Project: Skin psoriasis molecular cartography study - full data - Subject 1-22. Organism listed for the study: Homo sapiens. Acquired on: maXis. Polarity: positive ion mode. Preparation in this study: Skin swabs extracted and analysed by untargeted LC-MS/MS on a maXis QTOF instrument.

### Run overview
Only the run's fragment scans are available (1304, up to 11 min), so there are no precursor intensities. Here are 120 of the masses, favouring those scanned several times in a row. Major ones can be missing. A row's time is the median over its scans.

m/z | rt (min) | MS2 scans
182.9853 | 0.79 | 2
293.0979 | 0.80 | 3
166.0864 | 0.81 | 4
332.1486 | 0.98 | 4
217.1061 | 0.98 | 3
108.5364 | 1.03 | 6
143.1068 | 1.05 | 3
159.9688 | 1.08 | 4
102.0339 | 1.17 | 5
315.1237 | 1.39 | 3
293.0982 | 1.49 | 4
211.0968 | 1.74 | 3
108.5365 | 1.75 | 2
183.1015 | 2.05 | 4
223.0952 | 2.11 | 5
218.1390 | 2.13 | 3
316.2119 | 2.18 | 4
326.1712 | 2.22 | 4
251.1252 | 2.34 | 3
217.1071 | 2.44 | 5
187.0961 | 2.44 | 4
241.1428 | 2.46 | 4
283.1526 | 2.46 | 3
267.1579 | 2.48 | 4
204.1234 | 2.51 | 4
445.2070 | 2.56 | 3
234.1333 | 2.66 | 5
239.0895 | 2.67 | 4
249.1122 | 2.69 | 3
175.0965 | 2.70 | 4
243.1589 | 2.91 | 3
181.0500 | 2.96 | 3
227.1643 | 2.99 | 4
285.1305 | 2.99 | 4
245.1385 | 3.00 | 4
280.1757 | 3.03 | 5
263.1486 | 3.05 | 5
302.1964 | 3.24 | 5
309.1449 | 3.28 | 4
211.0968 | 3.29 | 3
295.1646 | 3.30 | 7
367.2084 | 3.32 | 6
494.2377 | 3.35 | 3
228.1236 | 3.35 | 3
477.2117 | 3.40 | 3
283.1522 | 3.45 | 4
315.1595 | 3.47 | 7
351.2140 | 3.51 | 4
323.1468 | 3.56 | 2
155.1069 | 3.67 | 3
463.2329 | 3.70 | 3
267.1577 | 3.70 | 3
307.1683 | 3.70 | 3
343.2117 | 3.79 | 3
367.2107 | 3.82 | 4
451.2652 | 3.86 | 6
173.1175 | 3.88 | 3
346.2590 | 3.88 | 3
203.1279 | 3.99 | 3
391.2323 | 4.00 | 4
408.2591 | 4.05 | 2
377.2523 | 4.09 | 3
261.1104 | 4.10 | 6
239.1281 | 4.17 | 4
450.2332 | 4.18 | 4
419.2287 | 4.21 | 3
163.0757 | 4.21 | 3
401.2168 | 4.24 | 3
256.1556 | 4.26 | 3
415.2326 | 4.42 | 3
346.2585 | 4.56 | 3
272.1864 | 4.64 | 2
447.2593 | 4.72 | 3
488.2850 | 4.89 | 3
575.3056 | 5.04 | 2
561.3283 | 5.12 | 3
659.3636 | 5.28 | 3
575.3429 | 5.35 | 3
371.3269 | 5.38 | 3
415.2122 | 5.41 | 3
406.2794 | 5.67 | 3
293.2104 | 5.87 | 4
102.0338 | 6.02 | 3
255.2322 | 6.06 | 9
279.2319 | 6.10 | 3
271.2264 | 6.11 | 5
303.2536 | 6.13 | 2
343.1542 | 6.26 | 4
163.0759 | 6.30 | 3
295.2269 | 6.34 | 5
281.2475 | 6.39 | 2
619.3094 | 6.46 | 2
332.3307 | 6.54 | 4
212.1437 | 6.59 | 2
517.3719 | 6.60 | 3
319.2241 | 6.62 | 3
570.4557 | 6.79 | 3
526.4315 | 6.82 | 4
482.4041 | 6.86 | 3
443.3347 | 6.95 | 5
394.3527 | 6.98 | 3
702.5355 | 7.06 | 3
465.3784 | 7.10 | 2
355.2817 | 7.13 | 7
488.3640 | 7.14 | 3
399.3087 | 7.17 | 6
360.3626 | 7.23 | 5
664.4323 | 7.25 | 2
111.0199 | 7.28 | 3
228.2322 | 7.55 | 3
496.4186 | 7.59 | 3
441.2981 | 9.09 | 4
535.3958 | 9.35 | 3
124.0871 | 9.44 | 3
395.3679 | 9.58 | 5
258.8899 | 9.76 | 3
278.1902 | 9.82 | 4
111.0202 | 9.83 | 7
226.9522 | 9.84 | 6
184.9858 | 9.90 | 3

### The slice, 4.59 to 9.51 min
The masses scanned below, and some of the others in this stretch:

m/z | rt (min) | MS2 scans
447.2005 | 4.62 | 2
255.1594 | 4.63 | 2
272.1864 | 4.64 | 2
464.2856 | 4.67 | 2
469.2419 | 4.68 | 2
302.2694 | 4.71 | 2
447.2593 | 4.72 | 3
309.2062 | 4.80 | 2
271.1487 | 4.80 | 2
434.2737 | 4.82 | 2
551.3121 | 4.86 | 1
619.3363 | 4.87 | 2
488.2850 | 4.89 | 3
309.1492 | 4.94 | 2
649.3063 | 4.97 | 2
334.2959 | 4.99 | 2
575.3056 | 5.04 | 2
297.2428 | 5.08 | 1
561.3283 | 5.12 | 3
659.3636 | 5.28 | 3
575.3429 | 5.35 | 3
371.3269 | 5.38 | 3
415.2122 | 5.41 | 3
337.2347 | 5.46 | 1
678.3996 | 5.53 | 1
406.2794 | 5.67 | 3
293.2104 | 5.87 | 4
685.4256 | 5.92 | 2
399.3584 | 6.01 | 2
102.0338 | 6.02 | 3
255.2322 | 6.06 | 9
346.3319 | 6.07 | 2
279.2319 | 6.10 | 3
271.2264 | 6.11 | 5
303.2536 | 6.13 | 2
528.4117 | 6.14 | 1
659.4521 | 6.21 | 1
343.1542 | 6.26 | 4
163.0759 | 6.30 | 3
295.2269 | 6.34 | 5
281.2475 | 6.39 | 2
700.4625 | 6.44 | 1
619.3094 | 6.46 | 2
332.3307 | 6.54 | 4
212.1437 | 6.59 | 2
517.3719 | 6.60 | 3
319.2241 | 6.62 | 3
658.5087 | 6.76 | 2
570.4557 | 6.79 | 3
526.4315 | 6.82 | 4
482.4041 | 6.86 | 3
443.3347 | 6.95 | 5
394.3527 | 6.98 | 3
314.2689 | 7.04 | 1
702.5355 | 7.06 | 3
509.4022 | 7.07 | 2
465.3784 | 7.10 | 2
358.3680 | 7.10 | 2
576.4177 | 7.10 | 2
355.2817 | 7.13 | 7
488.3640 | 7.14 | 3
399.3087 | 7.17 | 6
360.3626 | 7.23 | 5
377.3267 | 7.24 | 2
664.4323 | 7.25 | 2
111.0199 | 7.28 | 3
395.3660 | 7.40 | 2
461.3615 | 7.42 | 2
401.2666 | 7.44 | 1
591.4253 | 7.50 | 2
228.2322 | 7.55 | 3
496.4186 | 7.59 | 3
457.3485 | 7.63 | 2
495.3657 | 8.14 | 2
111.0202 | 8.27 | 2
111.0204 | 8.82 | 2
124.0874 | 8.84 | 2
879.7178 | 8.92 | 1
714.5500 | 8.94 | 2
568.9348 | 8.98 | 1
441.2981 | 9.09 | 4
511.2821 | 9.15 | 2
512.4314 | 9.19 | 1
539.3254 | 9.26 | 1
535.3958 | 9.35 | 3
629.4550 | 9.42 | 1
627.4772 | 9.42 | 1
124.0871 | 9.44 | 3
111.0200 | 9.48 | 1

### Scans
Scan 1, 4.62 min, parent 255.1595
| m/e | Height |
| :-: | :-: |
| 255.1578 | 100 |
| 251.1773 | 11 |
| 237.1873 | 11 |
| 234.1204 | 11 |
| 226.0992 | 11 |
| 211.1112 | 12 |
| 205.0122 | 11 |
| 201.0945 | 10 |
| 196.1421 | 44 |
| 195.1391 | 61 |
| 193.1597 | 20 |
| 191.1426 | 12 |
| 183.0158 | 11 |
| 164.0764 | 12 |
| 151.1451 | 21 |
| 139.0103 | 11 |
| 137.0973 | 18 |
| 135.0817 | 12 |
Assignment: Tentative composition C14H23O4+. This scan alone may not settle the call.

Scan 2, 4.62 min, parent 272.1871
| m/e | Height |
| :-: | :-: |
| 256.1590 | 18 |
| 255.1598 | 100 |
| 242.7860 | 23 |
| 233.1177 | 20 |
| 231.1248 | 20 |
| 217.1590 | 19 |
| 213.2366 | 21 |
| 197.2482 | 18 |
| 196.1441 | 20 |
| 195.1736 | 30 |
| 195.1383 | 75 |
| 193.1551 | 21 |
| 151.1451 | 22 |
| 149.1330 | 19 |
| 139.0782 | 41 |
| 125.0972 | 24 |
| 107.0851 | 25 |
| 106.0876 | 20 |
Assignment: Tentative composition C14H26NO4+. This scan alone may not settle the call.

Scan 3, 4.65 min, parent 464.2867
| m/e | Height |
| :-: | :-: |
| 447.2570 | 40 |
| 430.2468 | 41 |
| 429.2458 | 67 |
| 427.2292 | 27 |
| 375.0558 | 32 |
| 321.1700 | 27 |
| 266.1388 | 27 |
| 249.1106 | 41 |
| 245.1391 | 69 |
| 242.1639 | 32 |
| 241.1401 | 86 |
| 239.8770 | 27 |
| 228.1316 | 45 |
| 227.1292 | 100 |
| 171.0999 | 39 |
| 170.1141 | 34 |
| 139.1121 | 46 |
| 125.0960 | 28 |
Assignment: Formula: undetermined. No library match.

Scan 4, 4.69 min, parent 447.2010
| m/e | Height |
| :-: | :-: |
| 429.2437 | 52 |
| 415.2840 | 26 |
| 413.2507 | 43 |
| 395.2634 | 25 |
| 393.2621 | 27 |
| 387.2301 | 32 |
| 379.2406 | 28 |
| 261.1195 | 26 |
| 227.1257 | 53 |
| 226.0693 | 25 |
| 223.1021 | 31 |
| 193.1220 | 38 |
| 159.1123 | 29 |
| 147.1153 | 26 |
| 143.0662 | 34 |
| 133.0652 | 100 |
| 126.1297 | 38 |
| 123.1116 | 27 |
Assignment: Tentative composition C24H31O8+. Much of the strong signal is not assigned to this ion.

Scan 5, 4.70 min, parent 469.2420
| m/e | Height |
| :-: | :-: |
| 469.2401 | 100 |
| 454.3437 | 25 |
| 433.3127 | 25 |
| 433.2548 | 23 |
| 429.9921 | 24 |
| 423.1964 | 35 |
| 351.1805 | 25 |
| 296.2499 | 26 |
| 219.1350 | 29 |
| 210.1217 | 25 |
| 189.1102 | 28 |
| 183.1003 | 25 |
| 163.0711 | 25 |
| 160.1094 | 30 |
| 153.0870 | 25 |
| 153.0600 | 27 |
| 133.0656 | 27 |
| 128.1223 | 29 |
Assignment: Tentative composition C22H38NaO9+. Another ion of the same compound would help confirm this.

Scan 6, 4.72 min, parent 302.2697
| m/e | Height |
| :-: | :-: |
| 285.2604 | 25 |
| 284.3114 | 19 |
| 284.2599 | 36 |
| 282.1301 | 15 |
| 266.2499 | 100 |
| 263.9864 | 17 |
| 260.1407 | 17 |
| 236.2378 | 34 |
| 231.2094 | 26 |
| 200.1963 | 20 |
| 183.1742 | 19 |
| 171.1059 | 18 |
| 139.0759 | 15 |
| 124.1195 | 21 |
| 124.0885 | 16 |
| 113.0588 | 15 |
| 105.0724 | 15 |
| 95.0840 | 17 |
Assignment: Tentative composition C17H36NO3+.

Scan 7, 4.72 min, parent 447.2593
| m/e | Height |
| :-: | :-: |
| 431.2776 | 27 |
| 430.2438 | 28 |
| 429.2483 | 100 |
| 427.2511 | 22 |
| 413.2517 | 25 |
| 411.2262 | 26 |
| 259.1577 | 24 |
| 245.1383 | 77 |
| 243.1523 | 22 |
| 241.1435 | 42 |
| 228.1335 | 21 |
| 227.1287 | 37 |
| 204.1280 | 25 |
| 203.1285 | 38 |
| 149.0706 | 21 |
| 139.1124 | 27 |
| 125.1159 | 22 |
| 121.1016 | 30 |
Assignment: Tentative composition C22H39O9+. This scan alone may not settle the call.

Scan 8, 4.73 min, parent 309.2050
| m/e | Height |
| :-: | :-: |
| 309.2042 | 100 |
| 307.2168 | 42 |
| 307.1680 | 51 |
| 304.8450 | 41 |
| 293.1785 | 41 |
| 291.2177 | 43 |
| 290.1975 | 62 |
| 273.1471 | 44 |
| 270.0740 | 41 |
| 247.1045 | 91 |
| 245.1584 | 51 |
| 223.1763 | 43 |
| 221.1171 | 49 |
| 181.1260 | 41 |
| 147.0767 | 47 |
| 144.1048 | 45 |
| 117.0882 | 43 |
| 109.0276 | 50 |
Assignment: Tentative composition C18H29O4+. This scan alone may not settle the call. Much of the strong signal is not assigned to this ion.

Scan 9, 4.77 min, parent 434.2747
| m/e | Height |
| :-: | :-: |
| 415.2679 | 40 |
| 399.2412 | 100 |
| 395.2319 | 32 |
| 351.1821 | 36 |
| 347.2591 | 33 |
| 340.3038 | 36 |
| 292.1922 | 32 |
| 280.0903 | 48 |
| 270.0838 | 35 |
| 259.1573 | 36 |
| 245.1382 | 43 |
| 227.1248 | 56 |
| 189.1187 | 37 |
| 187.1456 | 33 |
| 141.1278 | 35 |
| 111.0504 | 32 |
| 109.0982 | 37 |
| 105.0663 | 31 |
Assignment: Tentative composition C21H40NO8+. This scan alone may not settle the call. Much of the strong signal is not assigned to this ion.

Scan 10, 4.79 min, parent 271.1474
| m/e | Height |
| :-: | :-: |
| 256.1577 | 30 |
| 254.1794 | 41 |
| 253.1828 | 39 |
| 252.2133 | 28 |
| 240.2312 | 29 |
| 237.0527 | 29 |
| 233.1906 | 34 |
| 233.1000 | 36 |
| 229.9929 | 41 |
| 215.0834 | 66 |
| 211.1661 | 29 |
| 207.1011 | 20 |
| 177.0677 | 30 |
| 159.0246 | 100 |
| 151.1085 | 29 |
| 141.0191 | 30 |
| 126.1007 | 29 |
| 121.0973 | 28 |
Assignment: Neutral losses: C4H8 to 215.0834. Formula: undetermined. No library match.

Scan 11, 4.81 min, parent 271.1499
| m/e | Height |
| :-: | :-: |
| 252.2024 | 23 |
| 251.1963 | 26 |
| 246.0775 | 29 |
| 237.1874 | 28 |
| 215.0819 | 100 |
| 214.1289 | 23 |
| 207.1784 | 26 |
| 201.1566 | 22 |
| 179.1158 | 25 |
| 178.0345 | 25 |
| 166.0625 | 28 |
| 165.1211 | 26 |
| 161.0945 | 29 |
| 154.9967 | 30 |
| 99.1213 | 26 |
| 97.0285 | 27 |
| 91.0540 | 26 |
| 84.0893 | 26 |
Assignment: By mass alone: 91.0540 C7H7+. Often a marker: 91.0540 (benzyl or tropylium); isomers are possible. Formula: undetermined. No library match.

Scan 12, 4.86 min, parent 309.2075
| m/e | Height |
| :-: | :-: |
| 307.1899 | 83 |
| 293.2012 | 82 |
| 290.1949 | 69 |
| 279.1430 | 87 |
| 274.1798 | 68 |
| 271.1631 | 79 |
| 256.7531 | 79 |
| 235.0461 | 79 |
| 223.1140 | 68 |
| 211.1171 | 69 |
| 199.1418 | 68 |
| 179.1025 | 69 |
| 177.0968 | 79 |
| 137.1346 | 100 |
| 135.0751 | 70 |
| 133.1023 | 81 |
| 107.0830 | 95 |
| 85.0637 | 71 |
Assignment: Tentative composition C18H29O4+. This scan alone may not settle the call. Much of the strong signal is not assigned to this ion.

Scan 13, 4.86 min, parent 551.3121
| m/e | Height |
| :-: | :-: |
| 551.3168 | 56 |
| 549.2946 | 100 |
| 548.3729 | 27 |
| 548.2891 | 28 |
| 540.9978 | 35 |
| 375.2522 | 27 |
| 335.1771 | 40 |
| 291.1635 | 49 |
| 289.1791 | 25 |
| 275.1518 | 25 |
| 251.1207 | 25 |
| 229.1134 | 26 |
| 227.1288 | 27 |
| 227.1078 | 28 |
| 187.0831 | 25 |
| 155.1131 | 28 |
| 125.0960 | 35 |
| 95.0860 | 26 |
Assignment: By mass alone: 95.0860 C7H11+. Formula: undetermined. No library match.

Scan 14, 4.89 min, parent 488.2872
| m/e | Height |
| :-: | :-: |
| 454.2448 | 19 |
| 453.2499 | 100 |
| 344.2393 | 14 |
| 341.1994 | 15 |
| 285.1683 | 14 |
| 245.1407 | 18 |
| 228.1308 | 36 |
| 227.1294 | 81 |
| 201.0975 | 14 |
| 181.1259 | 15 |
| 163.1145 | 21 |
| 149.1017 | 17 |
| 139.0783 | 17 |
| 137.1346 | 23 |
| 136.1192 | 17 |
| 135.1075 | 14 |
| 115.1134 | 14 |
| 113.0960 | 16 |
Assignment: Neutral losses: H2O + NH3 to 453.2499. Formula: undetermined. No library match.

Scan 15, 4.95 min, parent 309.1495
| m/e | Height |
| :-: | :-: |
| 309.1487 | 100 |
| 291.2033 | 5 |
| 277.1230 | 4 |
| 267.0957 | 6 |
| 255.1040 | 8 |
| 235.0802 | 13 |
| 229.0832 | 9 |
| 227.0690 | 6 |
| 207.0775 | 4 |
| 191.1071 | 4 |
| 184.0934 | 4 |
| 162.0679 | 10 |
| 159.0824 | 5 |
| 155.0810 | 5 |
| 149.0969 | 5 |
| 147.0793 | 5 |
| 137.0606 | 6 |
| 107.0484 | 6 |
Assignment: Tentative composition C20H21O3+. This scan alone may not settle the call.

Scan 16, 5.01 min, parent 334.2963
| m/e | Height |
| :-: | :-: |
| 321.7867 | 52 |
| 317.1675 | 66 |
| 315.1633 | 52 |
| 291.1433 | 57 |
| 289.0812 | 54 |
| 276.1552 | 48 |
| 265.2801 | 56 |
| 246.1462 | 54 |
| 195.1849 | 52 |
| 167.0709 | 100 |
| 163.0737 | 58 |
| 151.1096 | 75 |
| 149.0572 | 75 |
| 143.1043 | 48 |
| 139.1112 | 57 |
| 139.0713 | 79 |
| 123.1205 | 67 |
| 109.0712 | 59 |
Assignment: Tentative composition C18H40NO4+. This scan alone may not settle the call. Much of the strong signal is not assigned to this ion.

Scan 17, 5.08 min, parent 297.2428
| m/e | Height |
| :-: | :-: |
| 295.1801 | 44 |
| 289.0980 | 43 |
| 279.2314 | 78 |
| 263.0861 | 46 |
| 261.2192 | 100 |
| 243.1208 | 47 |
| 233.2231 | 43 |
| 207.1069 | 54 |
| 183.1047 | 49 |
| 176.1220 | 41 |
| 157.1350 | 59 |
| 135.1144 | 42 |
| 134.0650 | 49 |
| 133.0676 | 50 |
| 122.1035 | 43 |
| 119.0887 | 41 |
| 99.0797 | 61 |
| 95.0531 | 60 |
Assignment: Ion formula C18H33O3+; adduct and structure open. Much of the strong signal is not assigned to this ion.

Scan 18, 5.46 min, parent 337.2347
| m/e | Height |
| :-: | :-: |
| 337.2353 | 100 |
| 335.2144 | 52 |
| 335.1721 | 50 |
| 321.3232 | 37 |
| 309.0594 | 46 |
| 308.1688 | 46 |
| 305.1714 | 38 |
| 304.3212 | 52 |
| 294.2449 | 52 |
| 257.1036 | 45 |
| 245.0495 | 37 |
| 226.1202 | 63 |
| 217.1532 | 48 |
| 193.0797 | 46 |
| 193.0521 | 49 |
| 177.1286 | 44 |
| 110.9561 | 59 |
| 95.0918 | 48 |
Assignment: Ion formula C18H34NaO4+; adduct and structure open. Another ion of the same compound would help confirm this. Much of the strong signal is not assigned to this ion.

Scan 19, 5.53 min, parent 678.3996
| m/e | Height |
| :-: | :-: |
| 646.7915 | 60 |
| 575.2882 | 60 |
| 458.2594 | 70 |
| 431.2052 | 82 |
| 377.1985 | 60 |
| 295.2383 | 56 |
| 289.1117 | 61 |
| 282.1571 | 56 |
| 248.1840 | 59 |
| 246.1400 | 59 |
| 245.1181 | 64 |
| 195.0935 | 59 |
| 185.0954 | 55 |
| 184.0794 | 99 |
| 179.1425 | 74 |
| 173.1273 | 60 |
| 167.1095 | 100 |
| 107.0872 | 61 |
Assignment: Tentative composition C33H58NO13+. The selected precursor is its M+2 isotope peak.

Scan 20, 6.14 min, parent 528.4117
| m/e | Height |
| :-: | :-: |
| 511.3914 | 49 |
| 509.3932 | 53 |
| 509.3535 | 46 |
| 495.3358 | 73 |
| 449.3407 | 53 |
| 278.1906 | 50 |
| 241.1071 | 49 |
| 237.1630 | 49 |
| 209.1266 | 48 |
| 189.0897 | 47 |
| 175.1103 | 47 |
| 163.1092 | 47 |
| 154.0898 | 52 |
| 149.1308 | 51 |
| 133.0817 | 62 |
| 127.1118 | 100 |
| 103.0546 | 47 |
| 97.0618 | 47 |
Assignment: Ion formula C26H58NO9+; adduct and structure open. This scan alone may not settle the call. Much of the strong signal is not assigned to this ion.

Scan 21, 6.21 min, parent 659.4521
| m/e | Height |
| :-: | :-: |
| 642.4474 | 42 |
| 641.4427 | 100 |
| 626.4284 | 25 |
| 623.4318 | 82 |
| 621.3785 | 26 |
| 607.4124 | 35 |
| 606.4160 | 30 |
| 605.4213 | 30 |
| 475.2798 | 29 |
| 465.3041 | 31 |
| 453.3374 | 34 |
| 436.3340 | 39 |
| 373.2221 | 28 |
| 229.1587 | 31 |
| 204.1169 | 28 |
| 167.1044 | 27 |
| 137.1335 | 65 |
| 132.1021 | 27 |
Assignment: Neutral losses: H2O to 641.4427, 2 H2O to 623.4318, 3 H2O to 605.4213. By mass alone: 137.1335 C10H17+. Tentative formulas, best first: C40H59N4O4+, score 0.13. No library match.

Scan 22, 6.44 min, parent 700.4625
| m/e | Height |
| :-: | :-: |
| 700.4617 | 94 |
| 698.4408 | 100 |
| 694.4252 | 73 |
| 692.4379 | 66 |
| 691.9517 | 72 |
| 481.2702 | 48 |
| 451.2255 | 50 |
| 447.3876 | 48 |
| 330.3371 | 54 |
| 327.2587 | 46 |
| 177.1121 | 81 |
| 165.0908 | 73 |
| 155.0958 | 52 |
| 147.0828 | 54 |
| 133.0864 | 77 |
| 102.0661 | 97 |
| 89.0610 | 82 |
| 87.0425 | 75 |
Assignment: Tentative composition C35H67NNaO11+. Another ion of the same compound would help confirm this.

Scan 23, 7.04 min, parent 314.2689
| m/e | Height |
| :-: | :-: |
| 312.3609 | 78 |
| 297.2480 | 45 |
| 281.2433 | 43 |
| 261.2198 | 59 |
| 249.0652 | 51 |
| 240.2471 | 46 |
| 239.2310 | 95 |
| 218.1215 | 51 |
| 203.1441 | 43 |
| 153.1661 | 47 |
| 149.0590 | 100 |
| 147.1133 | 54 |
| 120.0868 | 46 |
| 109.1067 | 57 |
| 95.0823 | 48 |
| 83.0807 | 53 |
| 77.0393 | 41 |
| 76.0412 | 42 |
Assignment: Ion formula C18H36NO3+; adduct and structure open. Much of the strong signal is not assigned to this ion.

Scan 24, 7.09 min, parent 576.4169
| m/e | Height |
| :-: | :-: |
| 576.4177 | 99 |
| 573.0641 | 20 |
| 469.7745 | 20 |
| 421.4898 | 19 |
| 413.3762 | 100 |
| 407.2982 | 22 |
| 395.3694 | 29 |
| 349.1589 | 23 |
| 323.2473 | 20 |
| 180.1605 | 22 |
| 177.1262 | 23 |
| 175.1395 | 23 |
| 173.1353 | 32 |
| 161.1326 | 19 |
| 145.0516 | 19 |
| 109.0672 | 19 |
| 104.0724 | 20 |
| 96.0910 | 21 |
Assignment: By mass alone: 161.1326 C12H17+. Formula: undetermined. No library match.

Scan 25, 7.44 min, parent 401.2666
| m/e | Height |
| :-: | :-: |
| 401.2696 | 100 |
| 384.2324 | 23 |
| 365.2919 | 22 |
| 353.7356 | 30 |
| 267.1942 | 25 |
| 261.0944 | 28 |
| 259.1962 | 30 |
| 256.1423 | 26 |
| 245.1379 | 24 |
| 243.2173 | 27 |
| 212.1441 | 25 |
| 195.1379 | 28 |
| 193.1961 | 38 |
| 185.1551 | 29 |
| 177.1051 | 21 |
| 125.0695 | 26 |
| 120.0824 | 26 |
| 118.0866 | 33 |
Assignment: Neutral losses: HCl to 365.2919. By mass alone: 118.0866 C5H12NO2+. Formula: undetermined. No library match.

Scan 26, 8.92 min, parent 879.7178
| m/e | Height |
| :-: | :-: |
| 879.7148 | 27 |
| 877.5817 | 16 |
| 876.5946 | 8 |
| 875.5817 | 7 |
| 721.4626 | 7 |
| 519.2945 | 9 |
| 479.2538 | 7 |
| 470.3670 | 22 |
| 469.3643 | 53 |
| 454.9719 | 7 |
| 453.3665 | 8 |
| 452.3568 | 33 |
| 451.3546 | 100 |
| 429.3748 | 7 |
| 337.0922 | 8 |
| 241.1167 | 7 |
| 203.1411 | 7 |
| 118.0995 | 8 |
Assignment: Ion C58H96NaO4+, likely [2M+Na]+ of C29H48O2; structure open. Another ion of the same compound would help confirm this. (p = 0.72).
Assigned peaks: 203.1411 C12H20NaO+ | 429.3748 C29H49O2+ | 453.3665 C29H50NaO2+ | 879.7148 precursor

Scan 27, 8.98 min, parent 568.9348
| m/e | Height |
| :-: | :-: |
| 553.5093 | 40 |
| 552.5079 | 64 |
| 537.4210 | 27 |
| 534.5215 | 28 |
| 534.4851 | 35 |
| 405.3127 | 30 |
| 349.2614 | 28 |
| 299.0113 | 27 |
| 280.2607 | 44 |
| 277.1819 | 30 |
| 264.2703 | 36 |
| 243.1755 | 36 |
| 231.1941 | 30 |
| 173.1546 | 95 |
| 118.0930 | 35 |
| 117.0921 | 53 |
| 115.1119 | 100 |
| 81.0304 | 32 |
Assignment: By mass alone: 173.1546 C10H21O2+, 117.0921 C6H13O2+. Formula: undetermined. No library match.

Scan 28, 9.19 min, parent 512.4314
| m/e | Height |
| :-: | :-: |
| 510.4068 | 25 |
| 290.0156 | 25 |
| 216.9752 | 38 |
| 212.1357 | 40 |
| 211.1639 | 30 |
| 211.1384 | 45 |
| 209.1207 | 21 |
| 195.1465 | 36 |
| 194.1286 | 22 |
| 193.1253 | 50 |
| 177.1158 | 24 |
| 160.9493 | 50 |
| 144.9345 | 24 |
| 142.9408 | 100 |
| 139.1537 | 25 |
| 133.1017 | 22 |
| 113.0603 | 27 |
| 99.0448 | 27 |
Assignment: By mass alone: 133.1017 C10H13+, 113.0603 C6H9O2+, 99.0448 C5H7O2+. Formula: undetermined. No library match.

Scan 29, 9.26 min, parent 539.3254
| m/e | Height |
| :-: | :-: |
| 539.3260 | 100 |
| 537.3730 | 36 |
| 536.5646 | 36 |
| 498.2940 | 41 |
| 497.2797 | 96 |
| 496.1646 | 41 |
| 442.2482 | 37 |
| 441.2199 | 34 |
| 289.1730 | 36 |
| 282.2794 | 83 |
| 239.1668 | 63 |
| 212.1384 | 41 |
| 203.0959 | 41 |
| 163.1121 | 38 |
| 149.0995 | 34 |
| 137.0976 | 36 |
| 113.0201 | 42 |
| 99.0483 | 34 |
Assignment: Neutral losses: C3H6 to 497.2797. Formula: undetermined. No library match.

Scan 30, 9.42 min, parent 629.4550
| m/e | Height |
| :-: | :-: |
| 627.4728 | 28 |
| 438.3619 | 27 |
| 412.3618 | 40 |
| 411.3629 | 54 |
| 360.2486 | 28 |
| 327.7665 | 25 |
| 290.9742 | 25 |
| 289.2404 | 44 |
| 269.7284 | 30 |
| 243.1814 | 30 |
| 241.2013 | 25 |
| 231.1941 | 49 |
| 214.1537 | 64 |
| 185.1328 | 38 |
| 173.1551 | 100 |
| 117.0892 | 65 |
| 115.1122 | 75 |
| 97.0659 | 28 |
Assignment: By mass alone: 115.1122 C7H15O+, 97.0659 C6H9O+. Formula: undetermined. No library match.

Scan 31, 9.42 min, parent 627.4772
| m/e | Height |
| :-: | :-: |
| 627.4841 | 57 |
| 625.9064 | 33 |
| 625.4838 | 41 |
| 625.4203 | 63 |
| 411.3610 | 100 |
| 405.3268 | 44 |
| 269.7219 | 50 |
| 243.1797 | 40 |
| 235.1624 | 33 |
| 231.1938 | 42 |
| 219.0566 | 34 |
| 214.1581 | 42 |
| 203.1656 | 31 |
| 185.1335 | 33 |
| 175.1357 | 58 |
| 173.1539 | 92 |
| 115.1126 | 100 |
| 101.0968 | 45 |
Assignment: By mass alone: 115.1126 C7H15O+, 101.0968 C6H13O+. Formula: undetermined. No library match.

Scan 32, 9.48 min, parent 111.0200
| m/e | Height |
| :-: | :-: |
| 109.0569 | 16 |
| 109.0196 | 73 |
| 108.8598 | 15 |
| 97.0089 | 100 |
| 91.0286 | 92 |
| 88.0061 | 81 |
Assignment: Tentative composition C2H8O3P+. This scan alone may not settle the call.

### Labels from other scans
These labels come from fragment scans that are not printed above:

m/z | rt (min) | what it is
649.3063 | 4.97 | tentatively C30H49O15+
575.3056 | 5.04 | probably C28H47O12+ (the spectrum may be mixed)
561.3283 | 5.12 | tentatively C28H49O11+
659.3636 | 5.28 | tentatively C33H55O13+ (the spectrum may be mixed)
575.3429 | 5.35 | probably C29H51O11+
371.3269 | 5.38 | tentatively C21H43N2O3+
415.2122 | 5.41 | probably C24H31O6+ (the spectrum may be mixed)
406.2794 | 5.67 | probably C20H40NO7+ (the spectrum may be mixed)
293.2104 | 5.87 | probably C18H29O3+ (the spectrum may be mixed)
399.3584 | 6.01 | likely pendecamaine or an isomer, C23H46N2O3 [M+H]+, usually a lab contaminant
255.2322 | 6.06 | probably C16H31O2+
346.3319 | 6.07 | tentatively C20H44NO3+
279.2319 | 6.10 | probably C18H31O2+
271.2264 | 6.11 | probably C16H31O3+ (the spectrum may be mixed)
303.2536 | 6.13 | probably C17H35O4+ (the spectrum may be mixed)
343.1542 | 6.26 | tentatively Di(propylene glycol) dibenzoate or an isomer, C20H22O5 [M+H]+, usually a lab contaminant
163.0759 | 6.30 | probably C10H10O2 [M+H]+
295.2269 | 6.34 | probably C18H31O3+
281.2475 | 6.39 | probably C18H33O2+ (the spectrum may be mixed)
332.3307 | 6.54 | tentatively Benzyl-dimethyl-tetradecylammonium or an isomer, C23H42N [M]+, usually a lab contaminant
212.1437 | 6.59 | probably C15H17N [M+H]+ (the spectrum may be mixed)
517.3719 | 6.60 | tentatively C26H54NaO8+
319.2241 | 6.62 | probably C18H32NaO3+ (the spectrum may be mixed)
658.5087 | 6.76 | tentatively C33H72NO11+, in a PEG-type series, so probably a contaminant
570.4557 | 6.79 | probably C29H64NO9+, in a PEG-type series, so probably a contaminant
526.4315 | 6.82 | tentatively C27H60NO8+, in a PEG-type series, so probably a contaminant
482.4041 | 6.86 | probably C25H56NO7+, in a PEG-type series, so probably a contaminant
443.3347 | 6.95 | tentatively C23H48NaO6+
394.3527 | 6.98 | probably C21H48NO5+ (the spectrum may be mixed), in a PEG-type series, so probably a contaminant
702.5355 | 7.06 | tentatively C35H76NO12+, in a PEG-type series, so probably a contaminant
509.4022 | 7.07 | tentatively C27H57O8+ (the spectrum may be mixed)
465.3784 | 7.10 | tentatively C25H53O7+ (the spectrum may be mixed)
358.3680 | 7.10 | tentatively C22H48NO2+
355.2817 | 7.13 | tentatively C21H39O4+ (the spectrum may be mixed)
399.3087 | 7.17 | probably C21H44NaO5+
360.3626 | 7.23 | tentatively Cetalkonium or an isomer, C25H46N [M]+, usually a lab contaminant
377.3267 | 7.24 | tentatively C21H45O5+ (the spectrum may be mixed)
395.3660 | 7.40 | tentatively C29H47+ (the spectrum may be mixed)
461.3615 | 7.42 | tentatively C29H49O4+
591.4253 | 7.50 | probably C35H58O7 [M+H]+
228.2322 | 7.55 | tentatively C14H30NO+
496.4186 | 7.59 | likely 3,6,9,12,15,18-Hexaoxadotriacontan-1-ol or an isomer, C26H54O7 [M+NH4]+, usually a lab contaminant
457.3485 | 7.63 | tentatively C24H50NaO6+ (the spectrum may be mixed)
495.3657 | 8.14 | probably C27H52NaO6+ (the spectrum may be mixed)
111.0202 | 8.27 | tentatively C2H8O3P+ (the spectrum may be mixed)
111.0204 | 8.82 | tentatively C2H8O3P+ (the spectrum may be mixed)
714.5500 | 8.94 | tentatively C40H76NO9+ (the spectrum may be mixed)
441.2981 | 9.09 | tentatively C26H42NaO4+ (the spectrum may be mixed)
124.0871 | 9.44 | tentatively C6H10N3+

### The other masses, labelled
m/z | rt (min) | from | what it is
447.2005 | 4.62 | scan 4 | tentatively C24H31O8+ (the spectrum may be mixed)
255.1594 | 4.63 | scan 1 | tentatively C14H23O4+
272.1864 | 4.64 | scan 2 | tentatively C14H26NO4+
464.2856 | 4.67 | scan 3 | unknown
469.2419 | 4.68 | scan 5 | tentatively C22H38NaO9+
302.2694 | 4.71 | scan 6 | tentatively C17H36NO3+
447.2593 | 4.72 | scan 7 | tentatively C22H39O9+
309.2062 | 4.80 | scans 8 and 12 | tentatively C18H29O4+ (the spectrum may be mixed)
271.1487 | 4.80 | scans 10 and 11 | unknown
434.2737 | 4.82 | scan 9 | tentatively C21H40NO8+ (the spectrum may be mixed)
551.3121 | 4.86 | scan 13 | unknown
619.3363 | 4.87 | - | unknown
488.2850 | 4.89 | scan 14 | unknown
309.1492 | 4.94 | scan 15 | tentatively C20H21O3+
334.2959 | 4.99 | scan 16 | tentatively C18H40NO4+ (the spectrum may be mixed)
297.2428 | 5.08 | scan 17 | probably C18H33O3+ (the spectrum may be mixed)
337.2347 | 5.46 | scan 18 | probably C18H34NaO4+ (the spectrum may be mixed)
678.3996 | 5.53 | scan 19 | perhaps an isotope peak of C33H58NO13+
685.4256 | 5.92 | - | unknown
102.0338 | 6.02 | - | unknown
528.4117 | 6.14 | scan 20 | probably C26H58NO9+ (the spectrum may be mixed)
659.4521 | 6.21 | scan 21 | unknown
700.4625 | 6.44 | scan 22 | tentatively C35H67NNaO11+
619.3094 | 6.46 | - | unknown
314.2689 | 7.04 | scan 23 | probably C18H36NO3+ (the spectrum may be mixed)
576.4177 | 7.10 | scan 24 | unknown
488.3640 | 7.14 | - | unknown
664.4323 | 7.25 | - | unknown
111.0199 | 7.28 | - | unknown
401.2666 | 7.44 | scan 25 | unknown
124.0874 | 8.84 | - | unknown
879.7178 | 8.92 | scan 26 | probably C29H48O2 [2M+Na]+
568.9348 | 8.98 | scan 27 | unknown
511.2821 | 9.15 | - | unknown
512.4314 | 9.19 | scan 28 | unknown
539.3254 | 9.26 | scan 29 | unknown
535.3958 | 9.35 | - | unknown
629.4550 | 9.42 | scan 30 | unknown
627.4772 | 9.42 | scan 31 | unknown
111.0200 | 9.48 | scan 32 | tentatively C2H8O3P+